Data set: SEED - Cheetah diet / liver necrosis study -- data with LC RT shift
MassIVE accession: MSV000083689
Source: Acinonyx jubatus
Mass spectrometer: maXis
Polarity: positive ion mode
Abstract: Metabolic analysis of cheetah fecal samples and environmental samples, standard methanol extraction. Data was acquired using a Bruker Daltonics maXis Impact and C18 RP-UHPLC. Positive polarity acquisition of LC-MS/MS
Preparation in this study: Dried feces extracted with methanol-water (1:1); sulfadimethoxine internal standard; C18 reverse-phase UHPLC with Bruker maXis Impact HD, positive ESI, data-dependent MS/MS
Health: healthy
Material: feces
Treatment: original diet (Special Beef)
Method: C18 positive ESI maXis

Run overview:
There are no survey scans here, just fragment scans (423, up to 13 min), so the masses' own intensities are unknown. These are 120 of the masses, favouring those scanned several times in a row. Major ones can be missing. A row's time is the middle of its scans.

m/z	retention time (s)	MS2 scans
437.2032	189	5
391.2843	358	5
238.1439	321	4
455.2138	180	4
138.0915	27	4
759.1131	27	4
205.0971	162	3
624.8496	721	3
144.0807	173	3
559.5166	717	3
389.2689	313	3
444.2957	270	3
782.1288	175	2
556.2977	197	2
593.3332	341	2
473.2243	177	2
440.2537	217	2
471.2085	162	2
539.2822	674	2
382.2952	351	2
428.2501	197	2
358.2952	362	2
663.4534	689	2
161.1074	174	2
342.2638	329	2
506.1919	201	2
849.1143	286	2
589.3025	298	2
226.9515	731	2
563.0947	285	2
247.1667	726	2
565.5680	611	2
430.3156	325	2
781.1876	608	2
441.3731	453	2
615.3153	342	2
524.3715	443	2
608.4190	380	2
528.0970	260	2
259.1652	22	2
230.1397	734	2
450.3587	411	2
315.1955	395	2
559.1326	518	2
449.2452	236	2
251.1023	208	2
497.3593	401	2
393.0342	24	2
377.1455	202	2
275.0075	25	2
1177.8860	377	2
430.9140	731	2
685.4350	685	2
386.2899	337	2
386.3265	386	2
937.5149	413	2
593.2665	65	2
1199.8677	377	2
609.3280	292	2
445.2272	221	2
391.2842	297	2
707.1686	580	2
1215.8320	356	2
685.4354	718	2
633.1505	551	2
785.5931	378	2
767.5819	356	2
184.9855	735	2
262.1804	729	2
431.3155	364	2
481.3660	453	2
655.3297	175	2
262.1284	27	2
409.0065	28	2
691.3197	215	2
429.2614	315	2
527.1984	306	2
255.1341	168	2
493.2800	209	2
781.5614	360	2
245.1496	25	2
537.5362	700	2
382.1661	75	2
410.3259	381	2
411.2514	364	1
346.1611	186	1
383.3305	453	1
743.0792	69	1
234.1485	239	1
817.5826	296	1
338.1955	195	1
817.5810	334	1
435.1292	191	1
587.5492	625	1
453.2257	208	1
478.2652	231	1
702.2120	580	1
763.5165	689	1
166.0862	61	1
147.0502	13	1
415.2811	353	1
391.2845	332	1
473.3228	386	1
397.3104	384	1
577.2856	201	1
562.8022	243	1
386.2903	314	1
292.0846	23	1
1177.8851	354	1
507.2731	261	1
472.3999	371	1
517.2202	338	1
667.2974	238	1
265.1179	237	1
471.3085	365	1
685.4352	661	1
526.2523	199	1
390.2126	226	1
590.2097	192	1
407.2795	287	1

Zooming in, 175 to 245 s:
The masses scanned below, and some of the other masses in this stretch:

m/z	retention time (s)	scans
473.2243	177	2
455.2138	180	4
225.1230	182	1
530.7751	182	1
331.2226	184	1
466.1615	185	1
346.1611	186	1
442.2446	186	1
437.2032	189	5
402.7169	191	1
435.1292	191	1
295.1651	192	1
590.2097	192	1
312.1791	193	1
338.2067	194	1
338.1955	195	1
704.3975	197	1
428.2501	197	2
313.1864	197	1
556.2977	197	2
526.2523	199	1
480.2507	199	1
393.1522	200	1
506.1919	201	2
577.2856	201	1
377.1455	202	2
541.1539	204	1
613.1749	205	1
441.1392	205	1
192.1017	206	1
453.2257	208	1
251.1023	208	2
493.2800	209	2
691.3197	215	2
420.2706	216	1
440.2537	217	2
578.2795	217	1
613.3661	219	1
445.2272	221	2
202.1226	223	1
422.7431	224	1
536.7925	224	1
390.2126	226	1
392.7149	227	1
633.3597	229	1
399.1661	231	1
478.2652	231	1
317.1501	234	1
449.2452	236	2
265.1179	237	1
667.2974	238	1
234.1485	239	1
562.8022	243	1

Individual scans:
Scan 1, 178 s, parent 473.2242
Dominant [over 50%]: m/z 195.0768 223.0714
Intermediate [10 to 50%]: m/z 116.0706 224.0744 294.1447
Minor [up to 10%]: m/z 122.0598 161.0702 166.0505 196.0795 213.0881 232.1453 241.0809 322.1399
Ion formula probably C20H33N4O9+. This ion alone may not settle the call.
Peak assignments:
- m/z 116.0706 C5H10NO2+
- m/z 195.0768 C9H11N2O3+
- m/z 223.0714 C10H11N2O4+
- m/z 294.1447 C14H20N3O4+
- m/z 322.1399 C15H20N3O5+

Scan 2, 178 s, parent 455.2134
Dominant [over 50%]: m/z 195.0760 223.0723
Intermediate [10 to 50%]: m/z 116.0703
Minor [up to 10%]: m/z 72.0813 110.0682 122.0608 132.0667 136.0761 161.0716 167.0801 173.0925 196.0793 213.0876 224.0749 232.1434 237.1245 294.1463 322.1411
Ion formula probably C20H31N4O8+. The call may need more than this one scan.
Peak assignments:
- m/z 116.0703 C5H10NO2+
- m/z 195.0760 C9H11N2O3+
- m/z 223.0723 C10H11N2O4+
Ranked candidates for C20H30N4O8 [M+H]+:
- CC(C)C(NC(=O)C1CCCN1C(=O)C(CCC(=O)O)NC(=O)C1CCC(=O)N1)C(=O)O (in silico): 0.13
- not listed: 0.87

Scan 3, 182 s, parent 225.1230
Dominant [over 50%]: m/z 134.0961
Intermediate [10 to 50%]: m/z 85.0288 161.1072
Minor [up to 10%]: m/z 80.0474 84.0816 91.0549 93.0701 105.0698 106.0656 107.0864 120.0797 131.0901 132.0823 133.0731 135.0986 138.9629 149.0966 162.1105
Ion formula probably C11H17N2O3+.
Peak assignments:
- m/z 84.0816 C5H10N+
- m/z 85.0288 C4H5O2+
- m/z 106.0656 C7H8N+
- m/z 107.0864 C8H11+
- m/z 134.0961 C9H12N+
- m/z 149.0966 C10H13O+
- m/z 161.1072 C10H13N2+

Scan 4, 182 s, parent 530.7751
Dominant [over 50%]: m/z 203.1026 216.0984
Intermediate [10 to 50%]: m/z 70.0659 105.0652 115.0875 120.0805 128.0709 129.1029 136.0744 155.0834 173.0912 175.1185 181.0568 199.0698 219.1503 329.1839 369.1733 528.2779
By mass alone: 129.1029 C6H13N2O+, 128.0709 C6H10NO2+, 120.0805 C8H10N+, 105.0652 C3H9N2O2+. Commonly read as 120.0805 (phenylalanine immonium), though other structures fit.

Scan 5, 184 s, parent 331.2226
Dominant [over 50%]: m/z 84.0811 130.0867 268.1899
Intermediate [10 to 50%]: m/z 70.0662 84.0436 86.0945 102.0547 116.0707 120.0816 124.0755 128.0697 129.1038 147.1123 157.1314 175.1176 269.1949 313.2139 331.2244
C16H31N2O5+; most likely C16H30N2O5 as [M+H]+. No structure assigned.
Peak assignments:
- m/z 84.0436 C4H6NO+
- m/z 84.0811 C5H10N+
- m/z 102.0547 C4H8NO2+
- m/z 116.0707 C5H10NO2+
- m/z 120.0816 C8H10N+
- m/z 124.0755 C7H10NO+
- m/z 128.0697 C6H10NO2+
- m/z 130.0867 C6H12NO2+
- m/z 147.1123 C6H15N2O2+
- m/z 268.1899 C15H26NO3+
- m/z 331.2244 precursor
Ranked candidates for C16H30N2O5 [M+H]+:
- NCCCCC(NC(=O)CCCCCCCCC(=O)O)C(=O)O (in silico): 0.08
- NC(CCCCNC(=O)CCCCCCCCC(=O)O)C(=O)O (in silico): 0.07
- not listed: 0.85

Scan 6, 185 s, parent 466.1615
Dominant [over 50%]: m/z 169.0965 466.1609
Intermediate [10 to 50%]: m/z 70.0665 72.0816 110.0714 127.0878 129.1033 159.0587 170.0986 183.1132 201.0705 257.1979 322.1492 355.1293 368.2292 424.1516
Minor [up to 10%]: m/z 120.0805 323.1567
Neutral losses: C2H2O to 424.1516. By mass alone: 120.0805 C8H10N+, 110.0714 C5H8N3+.

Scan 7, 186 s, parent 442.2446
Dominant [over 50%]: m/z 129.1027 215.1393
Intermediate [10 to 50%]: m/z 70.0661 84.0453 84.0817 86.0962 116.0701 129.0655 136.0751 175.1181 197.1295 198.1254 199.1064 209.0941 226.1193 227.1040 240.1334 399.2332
By mass alone: 129.1027 C6H13N2O+, 129.0655 C5H9N2O2+, 116.0701 C5H10NO2+, 86.0962 C5H12N+. Commonly read as 86.0962 (leucine or isoleucine immonium), though other structures fit.

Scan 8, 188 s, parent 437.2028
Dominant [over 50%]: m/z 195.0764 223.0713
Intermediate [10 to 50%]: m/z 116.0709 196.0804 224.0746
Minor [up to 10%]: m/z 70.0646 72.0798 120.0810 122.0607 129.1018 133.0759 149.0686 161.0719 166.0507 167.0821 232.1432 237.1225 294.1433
Ion formula probably C20H29N4O7+.
Peak assignments:
- m/z 70.0646 C4H8N+
- m/z 116.0709 C5H10NO2+
- m/z 161.0719 C9H9N2O+
- m/z 166.0507 C8H8NO3+
- m/z 167.0821 C8H11N2O2+
- m/z 195.0764 C9H11N2O3+
- m/z 223.0713 C10H11N2O4+

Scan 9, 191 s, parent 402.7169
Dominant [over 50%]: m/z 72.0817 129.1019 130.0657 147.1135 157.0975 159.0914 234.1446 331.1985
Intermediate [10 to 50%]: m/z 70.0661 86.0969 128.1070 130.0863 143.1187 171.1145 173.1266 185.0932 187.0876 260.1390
By mass alone: 159.0914 C10H11N2+, 157.0975 C7H13N2O2+, 147.1135 C6H15N2O2+, 130.0863 C6H12NO2+, 130.0657 C9H8N+, 128.1070 C7H14NO+, 86.0969 C5H12N+. Commonly read as 159.0914 (tryptophan immonium), 130.0657 (indole methylene), 86.0969 (leucine or isoleucine immonium), though other structures fit.

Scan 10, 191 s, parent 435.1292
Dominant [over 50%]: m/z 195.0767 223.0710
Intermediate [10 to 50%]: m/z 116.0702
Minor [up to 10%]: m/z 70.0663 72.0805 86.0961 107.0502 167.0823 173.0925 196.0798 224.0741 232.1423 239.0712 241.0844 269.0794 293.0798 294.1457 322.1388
Ion formula C21H23O10+; adduct and structure open. A better scan would help confirm this. Some main peaks are unassigned, so the spectrum may be mixed.

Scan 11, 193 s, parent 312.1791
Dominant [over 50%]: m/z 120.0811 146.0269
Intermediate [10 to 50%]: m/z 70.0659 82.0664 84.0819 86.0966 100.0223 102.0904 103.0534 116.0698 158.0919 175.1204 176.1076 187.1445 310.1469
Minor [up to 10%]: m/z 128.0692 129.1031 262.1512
By mass alone: 120.0811 C8H10N+, 86.0966 C5H12N+. Commonly read as 120.0811 (phenylalanine immonium), 86.0966 (leucine or isoleucine immonium), though other structures fit.

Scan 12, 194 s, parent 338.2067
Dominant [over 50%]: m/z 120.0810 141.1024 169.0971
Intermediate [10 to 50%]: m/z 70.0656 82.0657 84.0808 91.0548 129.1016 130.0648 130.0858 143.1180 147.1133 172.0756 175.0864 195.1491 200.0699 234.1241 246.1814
Ion formula probably C17H28N3O4+. The call may need more than this one scan.
Peak assignments:
- m/z 70.0656 C4H8N+
- m/z 82.0657 C5H8N+
- m/z 84.0808 C5H10N+
- m/z 91.0548 C7H7+
- m/z 120.0810 C8H10N+
- m/z 129.1016 C6H13N2O+
- m/z 130.0648 C9H8N+
- m/z 130.0858 C6H12NO2+
- m/z 141.1024 C7H13N2O+
- m/z 143.1180 C7H15N2O+
- m/z 147.1133 C6H15N2O2+
- m/z 169.0971 C8H13N2O2+
- m/z 172.0756 C11H10NO+
- m/z 175.0864 C10H11N2O+
- m/z 195.1491 C11H19N2O+
- m/z 234.1241 C12H16N3O2+
- m/z 246.1814 C11H24N3O3+

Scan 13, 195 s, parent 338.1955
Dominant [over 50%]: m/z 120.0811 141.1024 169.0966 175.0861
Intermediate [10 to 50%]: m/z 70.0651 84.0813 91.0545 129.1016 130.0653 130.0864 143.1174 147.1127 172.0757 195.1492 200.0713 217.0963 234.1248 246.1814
Ion formula probably C18H28NO5+. The call may need more than this one scan. Some main peaks are unassigned, so the spectrum may be mixed.

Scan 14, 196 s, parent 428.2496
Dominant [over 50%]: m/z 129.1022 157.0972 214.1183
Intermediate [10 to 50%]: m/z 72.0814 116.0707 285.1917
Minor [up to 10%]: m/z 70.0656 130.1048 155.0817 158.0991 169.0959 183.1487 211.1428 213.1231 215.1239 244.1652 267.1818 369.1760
[M+H]+ of C19H33N5O6; a weak lead is CC(C)C(NC(=O)CN)C(=O)NCC(=O)NC(C(=O)N1CCCC1C(=O)O)C(C)C or something close to it.
Peak assignments:
- m/z 70.0656 C4H8N+
- m/z 72.0814 C4H10N+
- m/z 116.0707 C5H10NO2+
- m/z 129.1022 C6H13N2O+
- m/z 155.0817 C7H11N2O2+
- m/z 157.0972 C7H13N2O2+
- m/z 183.1487 C10H19N2O+
- m/z 214.1183 C9H16N3O3+
- m/z 244.1652 C11H22N3O3+
- m/z 267.1818 C13H23N4O2+
- m/z 285.1917 C13H25N4O3+

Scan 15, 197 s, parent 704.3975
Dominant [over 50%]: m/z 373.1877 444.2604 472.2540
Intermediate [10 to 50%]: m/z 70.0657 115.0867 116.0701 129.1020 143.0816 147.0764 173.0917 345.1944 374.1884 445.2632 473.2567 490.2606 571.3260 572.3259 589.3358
By mass alone: 173.0917 C7H13N2O3+, 147.0764 C5H11N2O3+, 143.0816 C6H11N2O2+, 129.1020 C6H13N2O+, 116.0701 C5H10NO2+, 115.0867 C5H11N2O+, 70.0657 C4H8N+.

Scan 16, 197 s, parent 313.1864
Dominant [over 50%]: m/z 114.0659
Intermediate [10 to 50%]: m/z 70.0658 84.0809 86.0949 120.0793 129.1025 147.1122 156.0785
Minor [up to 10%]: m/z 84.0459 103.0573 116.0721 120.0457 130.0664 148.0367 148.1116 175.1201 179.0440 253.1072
By mass alone: 148.1116 C10H14N+, 147.1122 C6H15N2O2+, 129.1025 C6H13N2O+, 114.0659 C4H8N3O+, 84.0809 C5H10N+.

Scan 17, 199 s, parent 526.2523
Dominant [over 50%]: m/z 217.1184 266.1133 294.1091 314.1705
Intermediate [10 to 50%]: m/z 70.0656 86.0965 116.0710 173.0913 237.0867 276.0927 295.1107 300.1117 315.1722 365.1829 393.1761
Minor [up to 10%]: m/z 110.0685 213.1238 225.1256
By mass alone: 116.0710 C5H10NO2+, 86.0965 C5H12N+, 70.0656 C4H8N+.

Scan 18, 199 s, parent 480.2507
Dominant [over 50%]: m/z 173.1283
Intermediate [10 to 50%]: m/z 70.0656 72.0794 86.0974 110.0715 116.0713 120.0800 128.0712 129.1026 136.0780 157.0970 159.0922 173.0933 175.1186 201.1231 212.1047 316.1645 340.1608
By mass alone: 173.1283 C8H17N2O2+, 159.0922 C10H11N2+, 157.0970 C7H13N2O2+, 129.1026 C6H13N2O+, 128.0712 C6H10NO2+, 116.0713 C5H10NO2+, 110.0715 C5H8N3+, 70.0656 C4H8N+. Commonly read as 159.0922 (tryptophan immonium), 70.0656 (proline immonium), though other structures fit.

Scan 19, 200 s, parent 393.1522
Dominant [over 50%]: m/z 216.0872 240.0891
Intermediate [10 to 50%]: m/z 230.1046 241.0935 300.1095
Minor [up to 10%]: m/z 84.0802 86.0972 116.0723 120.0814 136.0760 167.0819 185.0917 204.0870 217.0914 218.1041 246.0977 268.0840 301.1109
[M+H]+ of C16H20N6O6; best candidate, uncertain: COC(=O)NC(C(=O)OC)C(O)Cc1c(C)nc2n(C)c3nc[nH]c3c(=O)n12.
Peak assignments:
- m/z 84.0802 C5H10N+
- m/z 86.0972 C5H12N+
- m/z 120.0814 C8H10N+
- m/z 136.0760 C8H10NO+
- m/z 167.0819 C8H11N2O2+
- m/z 185.0917 C8H13N2O3+
- m/z 204.0870 C8H14NO5+
- m/z 218.1041 C10H12N5O+
- m/z 230.1046 C11H12N5O+
- m/z 240.0891 C14H12N2O2+•
- m/z 300.1095 C14H14N5O3+
Ranked candidates for C16H20N6O6 [M+H]+:
- COC(=O)NC(C(=O)OC)C(O)Cc1c(C)nc2n(C)c3nc[nH]c3c(=O)n12: 0.63
- COC(=O)NC(CC(O)c1c(C)nc2n(C)c3nc[nH]c3c(=O)n12)C(=O)OC (in silico): 0.03
- not listed: 0.34

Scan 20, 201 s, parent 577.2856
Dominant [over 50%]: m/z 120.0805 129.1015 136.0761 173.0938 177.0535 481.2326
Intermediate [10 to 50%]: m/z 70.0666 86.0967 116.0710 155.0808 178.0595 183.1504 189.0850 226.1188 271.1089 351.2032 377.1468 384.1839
By mass alone: 136.0761 C8H10NO+, 120.0805 C8H10N+, 116.0710 C5H10NO2+, 86.0967 C5H12N+. Commonly read as 136.0761 (tyrosine immonium), 120.0805 (phenylalanine immonium), 86.0967 (leucine or isoleucine immonium), though other structures fit.

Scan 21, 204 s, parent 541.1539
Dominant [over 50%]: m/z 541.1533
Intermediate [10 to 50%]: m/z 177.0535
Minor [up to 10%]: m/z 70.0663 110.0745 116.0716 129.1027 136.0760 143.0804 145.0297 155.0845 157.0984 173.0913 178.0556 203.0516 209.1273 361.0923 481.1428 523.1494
Neutral losses: C6H12O6 to 361.0923. By mass alone: 136.0760 C8H10NO+, 129.1027 C6H13N2O+.

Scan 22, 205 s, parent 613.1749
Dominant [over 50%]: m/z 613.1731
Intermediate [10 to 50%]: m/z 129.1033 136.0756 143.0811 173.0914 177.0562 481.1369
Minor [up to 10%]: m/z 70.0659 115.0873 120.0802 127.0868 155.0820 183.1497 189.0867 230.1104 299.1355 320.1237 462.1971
By mass alone: 155.0820 C7H11N2O2+, 143.0811 C6H11N2O2+, 136.0756 C8H10NO+, 127.0868 C6H11N2O+, 120.0802 C8H10N+. Commonly read as 136.0756 (tyrosine immonium), 120.0802 (phenylalanine immonium), though other structures fit.

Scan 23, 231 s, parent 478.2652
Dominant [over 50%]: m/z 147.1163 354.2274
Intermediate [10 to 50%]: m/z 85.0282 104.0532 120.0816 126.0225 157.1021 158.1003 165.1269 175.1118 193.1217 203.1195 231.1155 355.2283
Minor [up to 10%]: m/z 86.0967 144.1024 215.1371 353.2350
Ion formula probably C23H36N5O6+. The call may need more than this one scan.
Peak assignments:
- m/z 85.0282 C4H5O2+
- m/z 86.0967 C5H12N+
- m/z 120.0816 C8H10N+
- m/z 144.1024 C7H14NO2+
- m/z 147.1163 C11H15+
- m/z 157.1021 C12H13+
- m/z 165.1269 C11H17O+
- m/z 175.1118 C12H15O+
- m/z 193.1217 C12H17O2+
- m/z 353.2350 C21H29N4O+
- m/z 354.2274 C19H32NO5+
Ranked candidates for C23H35N5O6 [M+H]+:
- CC(C)C(NC(=O)C(NC(=O)C(Cc1ccccc1)NC(=O)C(N)CC(N)=O)C(C)C)C(=O)O (in silico): 0.12
- not listed: 0.88

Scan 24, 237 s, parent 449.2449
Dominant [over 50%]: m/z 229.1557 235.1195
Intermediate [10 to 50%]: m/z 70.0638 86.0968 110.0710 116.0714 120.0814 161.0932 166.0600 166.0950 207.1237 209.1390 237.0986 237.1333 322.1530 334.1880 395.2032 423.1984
Reads as magnesium adduct ion (MgC17H37N4O8+).

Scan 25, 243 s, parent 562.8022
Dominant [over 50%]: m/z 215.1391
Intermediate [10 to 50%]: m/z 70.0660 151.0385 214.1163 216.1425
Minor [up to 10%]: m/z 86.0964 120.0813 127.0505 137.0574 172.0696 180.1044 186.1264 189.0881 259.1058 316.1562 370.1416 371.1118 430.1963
By mass alone: 127.0505 C5H7N2O2+, 120.0813 C8H10N+, 86.0964 C5H12N+.

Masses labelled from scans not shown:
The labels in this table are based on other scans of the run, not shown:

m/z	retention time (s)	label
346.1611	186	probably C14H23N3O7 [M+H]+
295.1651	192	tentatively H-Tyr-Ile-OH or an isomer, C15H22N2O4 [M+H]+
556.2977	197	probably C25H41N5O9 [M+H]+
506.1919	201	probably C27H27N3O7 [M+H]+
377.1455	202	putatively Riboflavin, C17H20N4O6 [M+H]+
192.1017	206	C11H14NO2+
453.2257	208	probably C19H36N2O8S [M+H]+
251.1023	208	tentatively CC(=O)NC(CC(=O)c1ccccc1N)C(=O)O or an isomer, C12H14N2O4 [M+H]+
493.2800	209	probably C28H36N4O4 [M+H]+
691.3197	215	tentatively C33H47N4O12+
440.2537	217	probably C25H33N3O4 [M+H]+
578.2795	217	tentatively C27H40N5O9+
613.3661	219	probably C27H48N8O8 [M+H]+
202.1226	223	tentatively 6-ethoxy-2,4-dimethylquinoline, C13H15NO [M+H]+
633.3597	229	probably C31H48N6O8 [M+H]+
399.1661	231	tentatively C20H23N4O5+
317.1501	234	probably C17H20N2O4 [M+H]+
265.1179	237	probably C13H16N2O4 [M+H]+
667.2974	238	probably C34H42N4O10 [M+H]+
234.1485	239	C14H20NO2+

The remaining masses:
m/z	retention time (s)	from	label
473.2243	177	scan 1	tentatively C20H33N4O9+
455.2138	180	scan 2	tentatively C20H31N4O8+
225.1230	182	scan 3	tentatively C11H17N2O3+
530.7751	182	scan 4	unassigned
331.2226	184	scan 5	probably C16H30N2O5 [M+H]+
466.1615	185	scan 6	unassigned
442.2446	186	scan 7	unassigned
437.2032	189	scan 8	tentatively C20H29N4O7+
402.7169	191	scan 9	unassigned
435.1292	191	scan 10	probably C21H23O10+ (the spectrum may be mixed)
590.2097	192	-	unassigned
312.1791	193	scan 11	unassigned
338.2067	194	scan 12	tentatively C17H28N3O4+
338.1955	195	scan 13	tentatively C18H28NO5+ (the spectrum may be mixed)
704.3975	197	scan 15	unassigned
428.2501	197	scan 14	tentatively CC(C)C(NC(=O)CN)C(=O)NCC(=O)NC(C(=O)N1CCCC1C(=O)O)C(C)C or an isomer, C19H33N5O6 [M+H]+
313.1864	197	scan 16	unassigned
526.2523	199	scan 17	unassigned
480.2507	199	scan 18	unassigned
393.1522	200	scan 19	tentatively COC(=O)NC(C(=O)OC)C(O)Cc1c(C)nc2n(C)c3nc[nH]c3c(=O)n12, C16H20N6O6 [M+H]+
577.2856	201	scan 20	unassigned
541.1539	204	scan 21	unassigned
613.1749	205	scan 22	unassigned
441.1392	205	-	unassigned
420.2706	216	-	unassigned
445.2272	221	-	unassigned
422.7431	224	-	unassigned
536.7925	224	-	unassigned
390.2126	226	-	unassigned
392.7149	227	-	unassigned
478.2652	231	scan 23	tentatively C23H36N5O6+
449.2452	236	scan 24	probably a magnesium adduct ion
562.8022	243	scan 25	unassigned